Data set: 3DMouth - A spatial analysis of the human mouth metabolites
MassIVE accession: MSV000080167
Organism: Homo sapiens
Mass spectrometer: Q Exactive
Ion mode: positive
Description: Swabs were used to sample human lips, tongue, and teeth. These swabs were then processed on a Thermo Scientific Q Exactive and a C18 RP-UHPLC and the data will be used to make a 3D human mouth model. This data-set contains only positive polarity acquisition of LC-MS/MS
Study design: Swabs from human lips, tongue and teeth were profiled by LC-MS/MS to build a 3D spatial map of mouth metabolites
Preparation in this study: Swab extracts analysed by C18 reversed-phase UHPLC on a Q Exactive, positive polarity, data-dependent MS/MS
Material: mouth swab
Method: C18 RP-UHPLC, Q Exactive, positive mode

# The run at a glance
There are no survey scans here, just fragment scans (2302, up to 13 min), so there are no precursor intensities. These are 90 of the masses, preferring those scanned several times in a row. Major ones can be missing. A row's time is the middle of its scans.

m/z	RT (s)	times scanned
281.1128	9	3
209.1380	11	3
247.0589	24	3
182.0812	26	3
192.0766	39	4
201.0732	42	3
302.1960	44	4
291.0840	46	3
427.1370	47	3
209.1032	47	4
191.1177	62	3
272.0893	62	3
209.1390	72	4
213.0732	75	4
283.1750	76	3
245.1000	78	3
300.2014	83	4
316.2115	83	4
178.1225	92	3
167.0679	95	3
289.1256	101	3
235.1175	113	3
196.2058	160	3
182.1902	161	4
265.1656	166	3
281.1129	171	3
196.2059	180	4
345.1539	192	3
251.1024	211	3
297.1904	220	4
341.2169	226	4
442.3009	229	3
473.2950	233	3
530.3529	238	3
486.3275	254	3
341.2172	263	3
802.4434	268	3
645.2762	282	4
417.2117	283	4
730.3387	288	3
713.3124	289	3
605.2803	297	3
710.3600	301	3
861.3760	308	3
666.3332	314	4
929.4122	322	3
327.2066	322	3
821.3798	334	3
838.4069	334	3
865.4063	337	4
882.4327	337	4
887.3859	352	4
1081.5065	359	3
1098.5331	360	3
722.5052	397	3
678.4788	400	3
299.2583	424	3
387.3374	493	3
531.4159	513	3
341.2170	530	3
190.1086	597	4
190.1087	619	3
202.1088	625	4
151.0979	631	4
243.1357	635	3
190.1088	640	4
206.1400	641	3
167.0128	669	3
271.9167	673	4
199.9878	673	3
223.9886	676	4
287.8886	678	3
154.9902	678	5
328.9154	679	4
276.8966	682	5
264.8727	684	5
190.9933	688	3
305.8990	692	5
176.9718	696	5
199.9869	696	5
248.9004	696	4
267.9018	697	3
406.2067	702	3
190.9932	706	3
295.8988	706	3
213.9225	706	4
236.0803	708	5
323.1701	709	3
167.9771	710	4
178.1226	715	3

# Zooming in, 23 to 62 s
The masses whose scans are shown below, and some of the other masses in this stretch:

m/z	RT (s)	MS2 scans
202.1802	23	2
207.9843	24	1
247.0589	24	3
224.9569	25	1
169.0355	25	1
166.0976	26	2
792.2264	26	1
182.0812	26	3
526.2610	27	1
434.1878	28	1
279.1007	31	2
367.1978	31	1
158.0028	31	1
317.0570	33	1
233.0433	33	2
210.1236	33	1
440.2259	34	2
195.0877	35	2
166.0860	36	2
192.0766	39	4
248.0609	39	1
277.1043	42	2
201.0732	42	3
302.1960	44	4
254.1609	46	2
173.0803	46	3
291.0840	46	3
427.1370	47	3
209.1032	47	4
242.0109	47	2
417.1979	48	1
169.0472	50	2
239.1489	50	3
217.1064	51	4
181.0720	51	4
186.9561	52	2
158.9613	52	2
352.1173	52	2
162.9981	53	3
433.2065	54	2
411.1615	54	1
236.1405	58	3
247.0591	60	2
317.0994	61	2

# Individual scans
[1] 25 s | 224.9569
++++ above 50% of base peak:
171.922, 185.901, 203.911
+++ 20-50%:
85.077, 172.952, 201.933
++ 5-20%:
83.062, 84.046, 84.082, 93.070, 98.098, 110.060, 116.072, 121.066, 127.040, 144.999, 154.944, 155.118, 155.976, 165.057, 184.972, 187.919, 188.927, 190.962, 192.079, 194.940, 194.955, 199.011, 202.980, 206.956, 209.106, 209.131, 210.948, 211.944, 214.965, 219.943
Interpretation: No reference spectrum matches. No formula scored well.

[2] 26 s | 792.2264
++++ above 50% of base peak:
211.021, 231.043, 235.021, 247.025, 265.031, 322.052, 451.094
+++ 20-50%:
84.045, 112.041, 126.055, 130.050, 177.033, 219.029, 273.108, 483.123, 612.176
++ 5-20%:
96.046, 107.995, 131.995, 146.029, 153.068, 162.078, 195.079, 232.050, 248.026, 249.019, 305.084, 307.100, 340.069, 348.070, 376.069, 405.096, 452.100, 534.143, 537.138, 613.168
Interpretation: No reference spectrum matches. No formula scored well. Low-mass fragments fit 130.050 C5H8NO3+, 96.046 C5H6NO+, 84.045 C4H6NO+.

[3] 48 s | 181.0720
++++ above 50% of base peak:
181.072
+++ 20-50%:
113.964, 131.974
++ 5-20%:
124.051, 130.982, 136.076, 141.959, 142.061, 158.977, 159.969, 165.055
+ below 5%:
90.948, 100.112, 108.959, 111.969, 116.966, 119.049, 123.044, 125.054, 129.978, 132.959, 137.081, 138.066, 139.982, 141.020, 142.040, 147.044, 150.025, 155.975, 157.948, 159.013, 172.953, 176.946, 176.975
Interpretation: C7H9N4O2+; most likely C7H8N4O2 as [M+H]+. No structure assigned.

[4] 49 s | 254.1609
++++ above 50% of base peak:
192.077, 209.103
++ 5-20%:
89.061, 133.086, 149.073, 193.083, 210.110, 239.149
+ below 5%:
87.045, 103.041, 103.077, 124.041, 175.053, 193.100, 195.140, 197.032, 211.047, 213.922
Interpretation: Tentative composition C10H24NO6+. The call may need more than this one scan. Some main peaks are unassigned, so the spectrum may be mixed.

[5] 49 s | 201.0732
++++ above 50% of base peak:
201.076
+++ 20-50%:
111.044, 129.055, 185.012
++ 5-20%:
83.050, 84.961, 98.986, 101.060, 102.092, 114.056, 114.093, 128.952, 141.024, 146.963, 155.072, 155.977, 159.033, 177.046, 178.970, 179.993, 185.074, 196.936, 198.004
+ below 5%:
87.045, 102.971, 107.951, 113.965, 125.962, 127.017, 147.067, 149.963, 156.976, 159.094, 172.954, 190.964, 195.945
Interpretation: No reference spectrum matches. No formula scored well. Low-mass fragments fit 101.060 C5H9O2+, 87.045 C4H7O2+.

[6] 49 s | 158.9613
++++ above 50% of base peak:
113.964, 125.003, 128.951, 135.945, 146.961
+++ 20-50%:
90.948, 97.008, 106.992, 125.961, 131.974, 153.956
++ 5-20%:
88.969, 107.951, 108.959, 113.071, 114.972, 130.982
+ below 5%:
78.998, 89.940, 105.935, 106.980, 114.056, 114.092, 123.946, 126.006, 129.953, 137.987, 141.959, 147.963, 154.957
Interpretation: Likely salt cluster ion. Confidence 0.80.

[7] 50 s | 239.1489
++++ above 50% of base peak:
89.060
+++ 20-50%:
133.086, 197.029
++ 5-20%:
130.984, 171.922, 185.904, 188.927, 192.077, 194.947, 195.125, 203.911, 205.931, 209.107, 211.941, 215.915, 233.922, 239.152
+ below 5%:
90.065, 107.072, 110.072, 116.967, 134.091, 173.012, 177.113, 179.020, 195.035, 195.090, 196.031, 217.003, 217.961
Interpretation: [M+H]+ of C10H22O6; a weak lead is pentaethylene glycol, OCCOCCOCCOCCOCCO or something close to it. Confidence 0.58.
Possible structures for C10H22O6 [M+H]+ (probability):
- pentaethylene glycol, OCCOCCOCCOCCOCCO, p=43%
- something else, p=57%
Assigned peaks:
- 239.152 C10H23O6+ precursor
- 133.086 C6H13O3+
- 89.060 C4H9O2+

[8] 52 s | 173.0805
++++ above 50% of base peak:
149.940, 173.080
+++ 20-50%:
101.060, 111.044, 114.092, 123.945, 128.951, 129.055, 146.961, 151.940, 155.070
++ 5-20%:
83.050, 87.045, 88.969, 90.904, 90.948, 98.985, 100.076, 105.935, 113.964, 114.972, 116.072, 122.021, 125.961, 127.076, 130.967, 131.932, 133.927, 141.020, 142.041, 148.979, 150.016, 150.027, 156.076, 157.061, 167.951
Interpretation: Tentative composition C8H13O4+. Possibly formed in the source. Some main peaks are unassigned, so the spectrum may be mixed.

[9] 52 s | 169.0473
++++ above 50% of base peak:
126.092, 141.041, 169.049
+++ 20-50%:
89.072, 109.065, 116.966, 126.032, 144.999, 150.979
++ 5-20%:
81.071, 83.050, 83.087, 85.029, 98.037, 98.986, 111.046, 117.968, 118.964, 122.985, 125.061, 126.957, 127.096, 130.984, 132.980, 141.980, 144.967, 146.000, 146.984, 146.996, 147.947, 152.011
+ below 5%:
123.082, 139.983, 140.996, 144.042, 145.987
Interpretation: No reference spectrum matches. No formula scored well. Low-mass fragments fit 89.072 C3H9N2O+, 85.029 C4H5O2+.

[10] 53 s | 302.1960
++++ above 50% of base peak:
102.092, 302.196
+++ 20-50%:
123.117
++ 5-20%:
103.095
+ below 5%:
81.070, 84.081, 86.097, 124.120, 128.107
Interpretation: [M+H]+ of C15H27NO5; best candidate, uncertain: CC1(C)CC(OC(=O)CCC(=O)O)CC(C)(C)N1CCO. Confidence 0.66.
Possible structures for C15H27NO5 [M+H]+ (probability):
- CC1(C)CC(OC(=O)CCC(=O)O)CC(C)(C)N1CCO, p=66%
- CC1(C)CC(O)CC(C)(C)N1CCOC(=O)CCC(=O)O, p=5%
- CCON1C(C)(C)CC(OC(=O)CCC(=O)O)CC1(C)C, p=4%
- CC(O)N1C(C)(C)CC(OC(=O)CCC(=O)O)CC1(C)C, p=3%
- something else, p=22%
Assigned peaks:
- 302.196 C15H28NO5+ precursor
- 123.117 C9H15+
- 102.092 C5H12NO+
- 84.081 C5H10N+
- 81.070 C6H9+

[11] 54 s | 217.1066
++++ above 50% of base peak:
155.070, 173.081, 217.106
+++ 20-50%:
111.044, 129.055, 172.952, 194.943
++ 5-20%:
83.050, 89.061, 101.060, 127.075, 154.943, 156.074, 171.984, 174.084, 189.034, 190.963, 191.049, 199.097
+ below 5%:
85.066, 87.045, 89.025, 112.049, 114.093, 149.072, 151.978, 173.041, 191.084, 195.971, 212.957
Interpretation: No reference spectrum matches. Ranked ion formulas (unconfirmed): C10H17O5+, score 0.88. If right, neutral C10H16O5, [M+H]+. Under C10H17O5+: assigned ions: 199.097 C10H15O4+, 173.081 C8H13O4+, 129.055 C6H9O3+, 127.075 C7H11O2+, 111.044 C6H7O2+, 101.060 C5H9O2+, 83.050 C5H7O+.

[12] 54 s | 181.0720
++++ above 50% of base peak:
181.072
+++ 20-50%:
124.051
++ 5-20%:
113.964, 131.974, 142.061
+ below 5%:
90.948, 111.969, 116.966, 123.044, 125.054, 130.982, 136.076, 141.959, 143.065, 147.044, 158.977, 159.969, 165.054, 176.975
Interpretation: [M+H]+ of C7H8N4O2, probably Theophylline, Cn1c(=O)c2[nH]cnc2n(C)c1=O. Confidence 0.83. Class: Imidazopyrimidines.
Possible structures for C7H8N4O2 [M+H]+ (probability):
- Theophylline, Cn1c(=O)c2[nH]cnc2n(C)c1=O, p=83%
- Paraxanthine, Cn1c(O)nc2ncn(C)c2c1=O, p=7%
- something else, p=10%
Assigned peaks:
- 181.072 C7H9N4O2+ precursor
- 142.061 C5H8N3O2+ loss of C2HN
- 136.076 C6H8N4+•
- 124.051 C5H6N3O+ loss of C2H3NO

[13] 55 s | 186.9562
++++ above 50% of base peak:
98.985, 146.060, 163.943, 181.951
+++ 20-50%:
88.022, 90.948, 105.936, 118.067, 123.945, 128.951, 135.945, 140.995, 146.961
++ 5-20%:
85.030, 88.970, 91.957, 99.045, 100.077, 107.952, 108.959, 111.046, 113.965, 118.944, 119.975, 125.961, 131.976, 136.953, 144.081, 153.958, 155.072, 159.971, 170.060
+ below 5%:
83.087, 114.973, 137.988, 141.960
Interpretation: Likely inorganic or metal-containing ion. Confidence 0.80.

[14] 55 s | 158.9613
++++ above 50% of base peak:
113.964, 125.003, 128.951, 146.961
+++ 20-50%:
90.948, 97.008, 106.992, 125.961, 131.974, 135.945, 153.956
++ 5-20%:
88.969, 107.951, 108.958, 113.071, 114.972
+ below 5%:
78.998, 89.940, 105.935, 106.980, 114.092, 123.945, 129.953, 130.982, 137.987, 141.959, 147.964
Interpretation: Likely inorganic or metal-containing ion. Confidence 0.80.

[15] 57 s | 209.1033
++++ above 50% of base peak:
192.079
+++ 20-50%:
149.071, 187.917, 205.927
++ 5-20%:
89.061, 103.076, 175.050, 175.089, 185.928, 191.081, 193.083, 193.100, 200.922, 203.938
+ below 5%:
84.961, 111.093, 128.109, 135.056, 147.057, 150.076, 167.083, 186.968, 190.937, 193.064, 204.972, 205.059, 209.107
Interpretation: Tentative composition C9H13N4O2+. This scan alone may not settle the call.

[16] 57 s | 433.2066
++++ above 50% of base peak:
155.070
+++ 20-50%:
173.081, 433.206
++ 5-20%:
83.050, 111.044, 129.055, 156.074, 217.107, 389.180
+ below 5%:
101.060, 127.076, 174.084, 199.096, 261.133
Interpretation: [M+H]+ of C20H32O10; best candidate, uncertain: 1,4,7,14,17,20-hexaoxacyclohexacosane-8,13,21,26-tetrone, O=C1CCCCC(=O)OCCOCCOC(=O)CCCCC(=O)OCCOCCO1. Confidence 0.67. Class: Carboxylic acids and derivatives.
Possible structures for C20H32O10 [M+H]+ (probability):
- 1,4,7,14,17,20-hexaoxacyclohexacosane-8,13,21,26-tetrone, O=C1CCCCC(=O)OCCOCCOC(=O)CCCCC(=O)OCCOCCO1, p=67%
- something else, p=33%
Assigned peaks:
- 433.206 C20H33O10+ precursor
- 389.180 C18H29O9+ loss of C2H4O
- 217.107 C10H17O5+
- 173.081 C8H13O4+
- 129.055 C6H9O3+
- 127.076 C7H11O2+
- 111.044 C6H7O2+
- 83.050 C5H7O+

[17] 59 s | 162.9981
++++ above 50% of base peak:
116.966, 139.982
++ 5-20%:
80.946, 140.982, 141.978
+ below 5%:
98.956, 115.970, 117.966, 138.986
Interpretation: Likely inorganic or metal-containing ion. Confidence 0.80.

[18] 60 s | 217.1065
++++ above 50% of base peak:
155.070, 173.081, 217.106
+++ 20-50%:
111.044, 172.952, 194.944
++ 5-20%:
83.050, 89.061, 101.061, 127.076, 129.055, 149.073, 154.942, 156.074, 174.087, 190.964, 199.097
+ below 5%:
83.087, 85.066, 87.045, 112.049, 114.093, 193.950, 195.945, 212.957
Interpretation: [M+H]+ of C10H16O5; best candidate, uncertain: Lactone G (AA-DEG), O=C1CCCCC(=O)OCCOCCO1. This scan alone may not settle the call. Confidence 0.70.
Possible structures for C10H16O5 [M+H]+ (probability):
- Lactone G (AA-DEG), O=C1CCCCC(=O)OCCOCCO1, p=70%
- something else, p=30%
Assigned peaks:
- 217.106 C10H17O5+ precursor
- 199.097 C10H15O4+ loss of H2O
- 173.081 C8H13O4+ loss of C2H4O
- 129.055 C6H9O3+ loss of C4H8O2
- 127.076 C7H11O2+ loss of C3H6O3
- 111.044 C6H7O2+
- 83.050 C5H7O+

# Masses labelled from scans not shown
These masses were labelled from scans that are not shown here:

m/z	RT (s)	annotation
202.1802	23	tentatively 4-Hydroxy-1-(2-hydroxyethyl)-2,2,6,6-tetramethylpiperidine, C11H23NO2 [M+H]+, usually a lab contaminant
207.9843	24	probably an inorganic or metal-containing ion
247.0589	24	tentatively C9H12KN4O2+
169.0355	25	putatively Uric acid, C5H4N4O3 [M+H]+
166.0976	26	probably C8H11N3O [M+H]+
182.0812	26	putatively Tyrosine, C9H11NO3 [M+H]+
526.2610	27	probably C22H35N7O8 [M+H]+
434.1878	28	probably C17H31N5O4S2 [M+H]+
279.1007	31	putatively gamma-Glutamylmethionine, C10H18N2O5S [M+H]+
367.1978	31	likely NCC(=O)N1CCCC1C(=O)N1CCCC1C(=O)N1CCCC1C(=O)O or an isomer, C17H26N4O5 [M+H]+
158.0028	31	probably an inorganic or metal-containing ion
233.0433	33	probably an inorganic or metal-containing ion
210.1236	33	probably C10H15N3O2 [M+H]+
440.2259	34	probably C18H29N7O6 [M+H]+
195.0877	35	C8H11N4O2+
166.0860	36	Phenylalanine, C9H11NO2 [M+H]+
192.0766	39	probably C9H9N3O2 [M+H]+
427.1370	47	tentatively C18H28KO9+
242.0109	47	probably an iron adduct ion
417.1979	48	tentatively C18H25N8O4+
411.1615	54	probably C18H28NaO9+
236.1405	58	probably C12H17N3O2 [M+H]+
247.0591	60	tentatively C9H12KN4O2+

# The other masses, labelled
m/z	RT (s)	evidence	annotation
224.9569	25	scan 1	unassigned
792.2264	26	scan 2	unassigned
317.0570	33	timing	probably [M+K]+ of the molecule that gives 279.1007 (putatively gamma-Glutamylmethionine)
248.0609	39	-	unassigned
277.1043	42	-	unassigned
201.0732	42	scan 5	unassigned
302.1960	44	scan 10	tentatively CC1(C)CC(OC(=O)CCC(=O)O)CC(C)(C)N1CCO, C15H27NO5 [M+H]+, usually a lab contaminant
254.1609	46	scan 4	tentatively C10H24NO6+ (the spectrum may be mixed)
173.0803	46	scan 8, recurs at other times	tentatively C8H13O4+ (the spectrum may be mixed) (perhaps background, or a peak's tail)
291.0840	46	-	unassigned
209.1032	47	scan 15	tentatively C9H13N4O2+
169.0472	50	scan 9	unassigned
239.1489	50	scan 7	tentatively pentaethylene glycol or an isomer, C10H22O6 [M+H]+, usually a lab contaminant
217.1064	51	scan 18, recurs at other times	tentatively Lactone G (AA-DEG), C10H16O5 [M+H]+, usually a lab contaminant (perhaps background, or a peak's tail)
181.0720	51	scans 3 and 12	likely Theophylline, C7H8N4O2 [M+H]+
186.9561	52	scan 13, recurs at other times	probably an inorganic or metal-containing ion (perhaps background, or a peak's tail)
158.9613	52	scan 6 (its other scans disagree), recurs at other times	probably a salt cluster ion (perhaps background, or a peak's tail)
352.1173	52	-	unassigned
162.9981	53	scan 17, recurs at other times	probably an inorganic or metal-containing ion (perhaps background, or a peak's tail)
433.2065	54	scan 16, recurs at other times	tentatively 1,4,7,14,17,20-hexaoxacyclohexacosane-8,13,21,26-tetrone, C20H32O10 [M+H]+, usually a lab contaminant (perhaps background, or a peak's tail)
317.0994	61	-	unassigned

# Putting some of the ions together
- At 31 s, 2 masses probably come from one molecule, putatively gamma-Glutamylmethionine (C10H18N2O5S): 279.1007 [M+H]+ and 317.0570 [M+K]+.